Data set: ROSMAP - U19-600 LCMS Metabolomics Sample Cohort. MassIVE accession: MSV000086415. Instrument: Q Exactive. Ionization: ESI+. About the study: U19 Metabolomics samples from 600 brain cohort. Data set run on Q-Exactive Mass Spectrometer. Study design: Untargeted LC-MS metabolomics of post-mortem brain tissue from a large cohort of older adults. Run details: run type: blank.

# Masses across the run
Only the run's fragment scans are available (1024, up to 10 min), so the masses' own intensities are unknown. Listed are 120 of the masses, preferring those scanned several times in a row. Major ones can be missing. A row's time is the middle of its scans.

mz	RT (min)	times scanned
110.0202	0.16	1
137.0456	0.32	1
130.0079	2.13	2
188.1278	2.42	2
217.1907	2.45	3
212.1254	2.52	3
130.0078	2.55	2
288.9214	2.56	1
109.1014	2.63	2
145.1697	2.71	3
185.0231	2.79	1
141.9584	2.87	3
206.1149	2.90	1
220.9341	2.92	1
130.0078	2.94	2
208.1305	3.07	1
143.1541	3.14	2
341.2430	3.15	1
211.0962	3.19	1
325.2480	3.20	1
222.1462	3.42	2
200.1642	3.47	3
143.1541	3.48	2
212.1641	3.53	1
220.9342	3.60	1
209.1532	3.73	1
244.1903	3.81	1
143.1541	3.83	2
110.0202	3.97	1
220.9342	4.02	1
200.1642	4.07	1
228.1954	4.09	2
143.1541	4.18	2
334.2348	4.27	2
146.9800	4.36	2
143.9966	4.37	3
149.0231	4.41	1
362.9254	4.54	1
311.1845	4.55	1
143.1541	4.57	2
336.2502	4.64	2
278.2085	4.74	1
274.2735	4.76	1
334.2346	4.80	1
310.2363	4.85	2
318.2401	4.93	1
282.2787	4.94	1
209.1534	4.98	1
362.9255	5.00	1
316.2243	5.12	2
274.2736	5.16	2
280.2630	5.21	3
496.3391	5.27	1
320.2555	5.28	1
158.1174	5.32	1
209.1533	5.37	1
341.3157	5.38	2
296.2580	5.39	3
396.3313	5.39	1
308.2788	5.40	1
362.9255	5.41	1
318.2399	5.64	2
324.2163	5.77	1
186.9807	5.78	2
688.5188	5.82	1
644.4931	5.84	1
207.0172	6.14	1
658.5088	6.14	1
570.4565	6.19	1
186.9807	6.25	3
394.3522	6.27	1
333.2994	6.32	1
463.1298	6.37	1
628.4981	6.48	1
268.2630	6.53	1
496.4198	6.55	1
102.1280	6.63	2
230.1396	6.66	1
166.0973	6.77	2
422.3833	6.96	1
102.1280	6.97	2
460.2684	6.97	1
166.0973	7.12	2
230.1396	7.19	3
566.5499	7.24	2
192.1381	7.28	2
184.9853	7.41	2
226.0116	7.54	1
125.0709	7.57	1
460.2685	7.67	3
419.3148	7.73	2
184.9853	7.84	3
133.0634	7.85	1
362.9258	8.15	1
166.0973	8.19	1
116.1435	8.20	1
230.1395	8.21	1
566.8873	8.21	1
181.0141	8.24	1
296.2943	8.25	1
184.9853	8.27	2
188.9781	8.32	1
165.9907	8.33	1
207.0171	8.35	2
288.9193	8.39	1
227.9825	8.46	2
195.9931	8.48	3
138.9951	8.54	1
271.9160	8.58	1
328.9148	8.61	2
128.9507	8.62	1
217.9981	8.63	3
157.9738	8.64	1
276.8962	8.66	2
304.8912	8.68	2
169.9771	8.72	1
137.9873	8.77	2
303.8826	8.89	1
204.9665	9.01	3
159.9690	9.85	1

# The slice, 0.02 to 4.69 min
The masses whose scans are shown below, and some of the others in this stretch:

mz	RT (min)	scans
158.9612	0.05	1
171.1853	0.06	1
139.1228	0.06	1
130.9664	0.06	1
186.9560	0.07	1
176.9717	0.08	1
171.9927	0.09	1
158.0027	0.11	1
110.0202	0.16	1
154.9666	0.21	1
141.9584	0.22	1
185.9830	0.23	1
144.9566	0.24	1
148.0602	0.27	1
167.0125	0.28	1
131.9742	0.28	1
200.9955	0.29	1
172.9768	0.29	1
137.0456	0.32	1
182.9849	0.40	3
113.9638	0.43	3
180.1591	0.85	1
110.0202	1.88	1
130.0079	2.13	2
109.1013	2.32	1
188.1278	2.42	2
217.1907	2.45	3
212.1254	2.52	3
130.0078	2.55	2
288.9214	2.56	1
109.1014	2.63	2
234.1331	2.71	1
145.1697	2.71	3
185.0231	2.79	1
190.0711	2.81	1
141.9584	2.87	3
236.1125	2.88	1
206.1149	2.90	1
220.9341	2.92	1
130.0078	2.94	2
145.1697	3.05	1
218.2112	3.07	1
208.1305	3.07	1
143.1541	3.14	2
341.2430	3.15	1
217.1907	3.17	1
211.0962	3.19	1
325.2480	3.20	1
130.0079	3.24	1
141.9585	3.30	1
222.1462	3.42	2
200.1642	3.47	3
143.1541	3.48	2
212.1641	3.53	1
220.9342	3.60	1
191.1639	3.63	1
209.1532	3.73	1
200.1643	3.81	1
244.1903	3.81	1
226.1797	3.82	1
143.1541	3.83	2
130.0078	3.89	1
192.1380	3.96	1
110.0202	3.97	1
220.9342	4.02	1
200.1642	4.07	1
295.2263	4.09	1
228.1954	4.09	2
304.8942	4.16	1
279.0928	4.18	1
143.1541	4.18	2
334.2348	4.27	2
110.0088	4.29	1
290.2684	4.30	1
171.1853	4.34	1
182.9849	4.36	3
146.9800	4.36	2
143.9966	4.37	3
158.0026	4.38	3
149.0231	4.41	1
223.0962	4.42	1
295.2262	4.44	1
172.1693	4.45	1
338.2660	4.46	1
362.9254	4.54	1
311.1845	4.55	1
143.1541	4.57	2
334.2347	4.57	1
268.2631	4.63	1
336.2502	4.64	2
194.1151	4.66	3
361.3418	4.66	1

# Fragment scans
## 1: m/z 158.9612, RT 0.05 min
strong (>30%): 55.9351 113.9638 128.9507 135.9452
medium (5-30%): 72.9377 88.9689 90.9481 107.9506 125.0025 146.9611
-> Reads as inorganic or metal-containing ion.

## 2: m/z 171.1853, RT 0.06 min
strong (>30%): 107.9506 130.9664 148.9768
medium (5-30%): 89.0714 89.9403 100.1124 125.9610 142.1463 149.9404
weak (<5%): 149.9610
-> Composition C10H23N2+; not identified further. This scan alone may not settle the call. Much of the strong signal is not assigned to this ion.

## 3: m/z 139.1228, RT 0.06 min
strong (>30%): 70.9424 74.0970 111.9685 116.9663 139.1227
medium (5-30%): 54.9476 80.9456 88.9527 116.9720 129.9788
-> Best ion formula, uncertain: C8H15N2+. This ion alone may not settle the call. Much of the strong signal is not assigned to this ion.

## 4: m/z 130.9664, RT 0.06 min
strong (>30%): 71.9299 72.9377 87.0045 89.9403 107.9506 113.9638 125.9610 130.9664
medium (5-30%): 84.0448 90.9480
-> Likely iron adduct ion: FeC2H5NO2+.

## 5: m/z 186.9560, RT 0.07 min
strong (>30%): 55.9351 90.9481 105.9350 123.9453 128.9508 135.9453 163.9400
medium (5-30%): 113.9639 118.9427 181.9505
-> Reads as inorganic or metal-containing ion.

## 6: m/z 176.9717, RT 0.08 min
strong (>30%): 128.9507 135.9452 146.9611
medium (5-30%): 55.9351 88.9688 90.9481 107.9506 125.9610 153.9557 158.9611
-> Reads as inorganic or metal-containing ion.

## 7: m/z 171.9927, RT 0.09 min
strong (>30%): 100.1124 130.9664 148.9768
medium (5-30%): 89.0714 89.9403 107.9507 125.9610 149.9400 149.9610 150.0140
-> Reads as inorganic or metal-containing ion.

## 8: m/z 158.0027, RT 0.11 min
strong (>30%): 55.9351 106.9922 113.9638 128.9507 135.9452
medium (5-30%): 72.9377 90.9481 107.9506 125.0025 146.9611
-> Reads as inorganic or metal-containing ion.

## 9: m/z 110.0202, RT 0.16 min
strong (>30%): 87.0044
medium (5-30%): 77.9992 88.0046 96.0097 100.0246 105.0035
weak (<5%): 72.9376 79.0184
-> Reads as inorganic or metal-containing ion. This scan alone may not settle the call.

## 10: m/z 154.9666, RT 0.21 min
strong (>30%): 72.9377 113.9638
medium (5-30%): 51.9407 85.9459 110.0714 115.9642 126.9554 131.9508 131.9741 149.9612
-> Reads as inorganic or metal-containing ion.

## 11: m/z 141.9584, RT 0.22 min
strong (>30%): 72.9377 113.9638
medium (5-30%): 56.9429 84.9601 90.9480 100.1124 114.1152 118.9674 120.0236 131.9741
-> Reads as inorganic or metal-containing ion.

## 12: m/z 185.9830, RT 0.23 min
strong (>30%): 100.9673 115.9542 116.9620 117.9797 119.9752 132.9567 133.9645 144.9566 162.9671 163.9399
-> Reads as inorganic or metal-containing ion.

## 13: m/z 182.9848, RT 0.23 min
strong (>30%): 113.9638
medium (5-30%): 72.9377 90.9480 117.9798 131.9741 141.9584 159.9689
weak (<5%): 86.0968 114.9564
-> Reads as inorganic or metal-containing ion.

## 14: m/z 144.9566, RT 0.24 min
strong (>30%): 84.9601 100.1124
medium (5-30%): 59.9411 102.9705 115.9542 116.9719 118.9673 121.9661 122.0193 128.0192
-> Reads as inorganic or metal-containing ion.

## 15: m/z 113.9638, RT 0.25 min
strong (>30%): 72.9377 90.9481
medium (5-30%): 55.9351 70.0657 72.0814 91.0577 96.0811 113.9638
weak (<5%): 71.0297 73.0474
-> Likely iron adduct ion: FeC2H4NO+.

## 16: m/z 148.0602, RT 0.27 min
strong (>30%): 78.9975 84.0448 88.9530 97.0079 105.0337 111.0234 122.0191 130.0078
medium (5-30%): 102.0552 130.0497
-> Composition C5H10NO4+; not identified further. Much of the strong signal is not assigned to this ion.

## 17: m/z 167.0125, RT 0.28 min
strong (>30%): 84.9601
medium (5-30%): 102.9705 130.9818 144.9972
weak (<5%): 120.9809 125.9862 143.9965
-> Reads as inorganic or metal-containing ion.

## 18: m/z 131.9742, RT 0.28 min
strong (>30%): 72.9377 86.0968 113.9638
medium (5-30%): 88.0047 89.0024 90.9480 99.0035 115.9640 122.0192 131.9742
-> Likely iron adduct ion: FeC2H6NO2+.

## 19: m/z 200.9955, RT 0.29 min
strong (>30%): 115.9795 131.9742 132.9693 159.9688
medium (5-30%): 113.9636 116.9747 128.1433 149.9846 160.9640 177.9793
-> Reads as inorganic or metal-containing ion.

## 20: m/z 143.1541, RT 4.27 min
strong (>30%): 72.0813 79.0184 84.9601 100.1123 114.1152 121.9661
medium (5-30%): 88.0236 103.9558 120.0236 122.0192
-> C8H19N2+; most likely C8H18N2 as [M+H]+. No structure assigned. Much of the strong signal is not assigned to this ion.

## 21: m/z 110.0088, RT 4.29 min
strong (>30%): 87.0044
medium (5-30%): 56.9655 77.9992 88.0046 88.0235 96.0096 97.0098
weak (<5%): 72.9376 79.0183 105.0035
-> Likely magnesium adduct ion: MgC3H4NO2+.

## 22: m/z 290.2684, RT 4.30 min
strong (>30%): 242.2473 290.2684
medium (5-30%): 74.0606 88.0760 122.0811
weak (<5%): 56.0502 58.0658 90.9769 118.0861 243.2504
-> C16H36NO3+; most likely C16H35NO3 as [M+H]+. No structure assigned. Likely class: Organonitrogen compounds.
Possible structures for C16H35NO3 [M+H]+ (probability): N,N-bis(2-hydroxyethyl)dodecan-1-amine oxide, CCCCCCCCCCCC[N+]([O-])(CCO)CCO, p=49%; not listed, p=51%
Fragment ions: m/z 56.0502 C3H6N+; m/z 58.0658 C3H8N+; m/z 74.0606 C3H8NO+; m/z 88.0760 C4H10NO+; m/z 118.0861 C5H12NO2+; m/z 122.0811 C4H12NO3+; m/z 242.2473 C15H32NO+ (loss of CH4O2); m/z 290.2684 C16H36NO3+ (precursor)

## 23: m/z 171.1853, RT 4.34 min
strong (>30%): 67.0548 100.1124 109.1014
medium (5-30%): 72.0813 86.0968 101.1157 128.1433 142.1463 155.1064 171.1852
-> C10H23N2+; most likely C10H22N2 as [M+H]+. No structure assigned.
Fragment ions: m/z 67.0548 C5H7+; m/z 72.0813 C4H10N+ (loss of C6H13N); m/z 86.0968 C5H12N+ (loss of C5H11N); m/z 100.1124 C6H14N+ (loss of C4H9N); m/z 128.1433 C8H18N+ (loss of C2H5N); m/z 171.1852 C10H23N2+ (precursor)

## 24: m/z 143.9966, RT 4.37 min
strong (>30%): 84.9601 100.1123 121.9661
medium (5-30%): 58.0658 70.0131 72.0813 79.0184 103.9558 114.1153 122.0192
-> Not annotated.

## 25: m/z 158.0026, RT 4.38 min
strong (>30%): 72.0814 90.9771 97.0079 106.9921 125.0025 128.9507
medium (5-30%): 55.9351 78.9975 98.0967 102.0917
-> Unknown.

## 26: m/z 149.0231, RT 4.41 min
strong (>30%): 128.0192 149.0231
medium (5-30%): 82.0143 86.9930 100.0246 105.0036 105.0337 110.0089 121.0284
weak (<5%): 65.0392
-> Composition C8H5O3+; not identified further. May be an in-source fragment.

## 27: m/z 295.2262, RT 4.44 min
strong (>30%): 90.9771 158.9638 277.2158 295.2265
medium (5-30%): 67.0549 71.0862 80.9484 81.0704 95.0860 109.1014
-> C18H31O3+; most likely C18H30O3 as [M+H]+. No structure assigned.
Fragment ions: m/z 67.0549 C5H7+; m/z 71.0862 C5H11+; m/z 81.0704 C6H9+; m/z 95.0860 C7H11+; m/z 109.1014 C8H13+; m/z 277.2158 C18H29O2+ (loss of H2O); m/z 295.2265 C18H31O3+ (precursor)

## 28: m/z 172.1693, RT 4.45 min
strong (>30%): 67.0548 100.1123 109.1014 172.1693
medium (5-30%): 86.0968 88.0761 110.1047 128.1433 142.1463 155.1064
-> C10H22NO+; most likely C10H21NO as [M+H]+. No structure assigned.
Fragment ions: m/z 67.0548 C5H7+; m/z 86.0968 C5H12N+ (loss of C5H10O); m/z 88.0761 C4H10NO+ (loss of C6H12); m/z 100.1123 C6H14N+ (loss of C4H8O); m/z 109.1014 C8H13+; m/z 128.1433 C8H18N+ (loss of C2H4O); m/z 172.1693 C10H22NO+ (precursor)

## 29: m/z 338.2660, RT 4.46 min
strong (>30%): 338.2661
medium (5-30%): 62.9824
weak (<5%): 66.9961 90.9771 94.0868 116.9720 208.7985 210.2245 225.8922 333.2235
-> Composition C18H37NNaO3+; not identified further. This ion alone may not settle the call.

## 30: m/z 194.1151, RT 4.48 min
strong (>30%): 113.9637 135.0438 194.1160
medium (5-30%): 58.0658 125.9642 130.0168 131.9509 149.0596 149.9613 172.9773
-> Reads as inorganic or metal-containing ion. This scan alone may not settle the call.

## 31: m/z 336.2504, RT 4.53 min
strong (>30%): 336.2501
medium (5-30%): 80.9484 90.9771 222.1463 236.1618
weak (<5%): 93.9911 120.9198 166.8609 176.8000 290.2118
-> Composition C18H35NNaO3+; not identified further. This scan alone may not settle the call.

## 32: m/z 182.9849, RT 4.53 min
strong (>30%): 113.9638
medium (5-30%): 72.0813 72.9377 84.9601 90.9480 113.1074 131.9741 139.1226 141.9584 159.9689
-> Reads as inorganic or metal-containing ion.

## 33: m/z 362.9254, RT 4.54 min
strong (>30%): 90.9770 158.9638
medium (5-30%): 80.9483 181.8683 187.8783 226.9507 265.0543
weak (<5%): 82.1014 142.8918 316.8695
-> Reads as salt cluster ion.

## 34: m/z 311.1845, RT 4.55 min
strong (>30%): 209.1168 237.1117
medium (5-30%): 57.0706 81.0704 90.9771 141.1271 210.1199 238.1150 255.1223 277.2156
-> C17H27O5+; most likely C17H26O5 as [M+H]+. No structure assigned.
Fragment ions: m/z 57.0706 C4H9+; m/z 81.0704 C6H9+; m/z 141.1271 C9H17O+; m/z 209.1168 C12H17O3+; m/z 237.1117 C13H17O4+ (loss of C4H10O); m/z 255.1223 C13H19O5+ (loss of C4H8)

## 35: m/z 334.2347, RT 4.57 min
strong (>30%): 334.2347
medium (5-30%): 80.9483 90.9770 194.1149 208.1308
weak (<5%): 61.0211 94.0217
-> Best ion formula, uncertain: C18H33NNaO3+. This scan alone may not settle the call.

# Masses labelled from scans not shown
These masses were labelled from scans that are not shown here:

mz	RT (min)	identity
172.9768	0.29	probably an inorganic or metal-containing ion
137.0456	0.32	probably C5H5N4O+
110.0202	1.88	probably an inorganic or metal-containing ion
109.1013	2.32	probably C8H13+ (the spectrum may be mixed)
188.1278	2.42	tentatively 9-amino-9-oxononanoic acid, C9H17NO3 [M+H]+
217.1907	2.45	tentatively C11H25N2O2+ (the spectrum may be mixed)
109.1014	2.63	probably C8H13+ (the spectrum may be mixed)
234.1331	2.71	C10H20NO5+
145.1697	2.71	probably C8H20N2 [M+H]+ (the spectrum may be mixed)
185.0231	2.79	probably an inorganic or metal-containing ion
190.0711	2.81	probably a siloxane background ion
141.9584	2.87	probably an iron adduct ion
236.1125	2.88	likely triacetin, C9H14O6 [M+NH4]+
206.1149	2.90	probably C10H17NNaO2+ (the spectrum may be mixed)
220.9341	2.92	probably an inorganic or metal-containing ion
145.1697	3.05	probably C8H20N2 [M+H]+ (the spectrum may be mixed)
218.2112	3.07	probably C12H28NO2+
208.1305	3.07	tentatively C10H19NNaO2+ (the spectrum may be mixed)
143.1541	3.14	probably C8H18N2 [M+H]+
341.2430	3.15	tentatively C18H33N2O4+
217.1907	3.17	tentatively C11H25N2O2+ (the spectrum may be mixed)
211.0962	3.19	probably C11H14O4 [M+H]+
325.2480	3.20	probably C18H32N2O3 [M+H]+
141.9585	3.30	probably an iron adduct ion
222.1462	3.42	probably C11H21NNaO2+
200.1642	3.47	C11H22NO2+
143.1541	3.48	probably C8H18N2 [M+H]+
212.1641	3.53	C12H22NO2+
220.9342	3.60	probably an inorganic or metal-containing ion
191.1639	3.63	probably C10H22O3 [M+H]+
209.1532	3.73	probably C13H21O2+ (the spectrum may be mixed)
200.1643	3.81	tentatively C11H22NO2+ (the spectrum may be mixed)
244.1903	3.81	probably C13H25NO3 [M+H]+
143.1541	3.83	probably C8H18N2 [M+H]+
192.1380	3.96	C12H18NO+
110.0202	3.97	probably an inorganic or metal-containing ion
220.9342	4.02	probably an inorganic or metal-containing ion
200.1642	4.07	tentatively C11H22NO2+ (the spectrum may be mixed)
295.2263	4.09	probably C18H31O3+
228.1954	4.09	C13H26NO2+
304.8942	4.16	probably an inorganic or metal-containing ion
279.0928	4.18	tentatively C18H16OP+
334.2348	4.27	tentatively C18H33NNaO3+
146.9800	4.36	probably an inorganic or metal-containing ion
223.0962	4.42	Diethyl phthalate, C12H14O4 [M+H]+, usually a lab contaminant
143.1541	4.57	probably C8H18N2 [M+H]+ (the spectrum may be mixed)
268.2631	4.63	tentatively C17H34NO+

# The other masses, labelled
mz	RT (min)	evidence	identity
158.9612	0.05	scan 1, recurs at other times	probably an inorganic or metal-containing ion (perhaps background, or a peak's tail)
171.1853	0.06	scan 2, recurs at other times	probably C10H23N2+ (the spectrum may be mixed) (perhaps background, or a peak's tail)
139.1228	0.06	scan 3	tentatively C8H15N2+ (the spectrum may be mixed)
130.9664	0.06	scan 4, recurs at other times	probably an iron adduct ion (perhaps background, or a peak's tail)
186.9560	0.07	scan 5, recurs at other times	probably an inorganic or metal-containing ion (perhaps background, or a peak's tail)
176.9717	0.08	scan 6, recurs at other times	probably an inorganic or metal-containing ion (perhaps background, or a peak's tail)
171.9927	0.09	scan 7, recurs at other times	probably an inorganic or metal-containing ion (perhaps background, or a peak's tail)
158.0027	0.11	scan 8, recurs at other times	probably an inorganic or metal-containing ion (perhaps background, or a peak's tail)
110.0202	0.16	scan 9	probably an inorganic or metal-containing ion
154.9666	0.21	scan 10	probably an inorganic or metal-containing ion
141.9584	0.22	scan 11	probably an inorganic or metal-containing ion
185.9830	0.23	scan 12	probably an inorganic or metal-containing ion
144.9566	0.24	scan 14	probably an inorganic or metal-containing ion
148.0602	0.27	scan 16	probably C5H10NO4+ (the spectrum may be mixed)
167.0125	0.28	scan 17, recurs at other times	probably an inorganic or metal-containing ion (perhaps background, or a peak's tail)
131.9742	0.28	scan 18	probably an iron adduct ion
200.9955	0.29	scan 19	probably an inorganic or metal-containing ion
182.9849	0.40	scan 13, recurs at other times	probably an inorganic or metal-containing ion (perhaps background, or a peak's tail)
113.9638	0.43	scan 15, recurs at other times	probably an iron adduct ion (perhaps background, or a peak's tail)
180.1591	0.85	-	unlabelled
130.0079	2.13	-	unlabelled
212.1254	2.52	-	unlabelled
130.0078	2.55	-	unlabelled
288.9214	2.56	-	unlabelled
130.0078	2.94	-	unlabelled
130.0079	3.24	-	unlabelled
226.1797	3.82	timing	probably [M+H-H2O]+ of the molecule that gives 244.1903 (C13H25NO3)
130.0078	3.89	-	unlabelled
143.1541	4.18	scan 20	probably C8H18N2 [M+H]+ (the spectrum may be mixed)
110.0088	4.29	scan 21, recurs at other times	probably a magnesium adduct ion (perhaps background, or a peak's tail)
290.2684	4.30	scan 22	probably C16H35NO3 [M+H]+
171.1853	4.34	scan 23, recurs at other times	probably C10H22N2 [M+H]+ (perhaps background, or a peak's tail)
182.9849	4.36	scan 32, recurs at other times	probably an inorganic or metal-containing ion (perhaps background, or a peak's tail)
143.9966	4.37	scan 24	unlabelled
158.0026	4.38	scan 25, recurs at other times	unlabelled (perhaps background, or a peak's tail)
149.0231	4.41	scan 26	probably C8H5O3+
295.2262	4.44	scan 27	probably C18H30O3 [M+H]+
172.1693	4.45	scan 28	probably C10H21NO [M+H]+
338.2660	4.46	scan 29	probably C18H37NNaO3+
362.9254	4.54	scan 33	probably a salt cluster ion
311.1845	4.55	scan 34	probably C17H26O5 [M+H]+
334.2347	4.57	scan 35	tentatively C18H33NNaO3+
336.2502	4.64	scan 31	probably C18H35NNaO3+
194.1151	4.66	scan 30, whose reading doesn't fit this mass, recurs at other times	unlabelled (perhaps background, or a peak's tail)
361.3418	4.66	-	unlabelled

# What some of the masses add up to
- At 3.81 min, 2 masses probably come from one molecule, C13H25NO3: 244.1903 [M+H]+ and 226.1797 [M+H-H2O]+.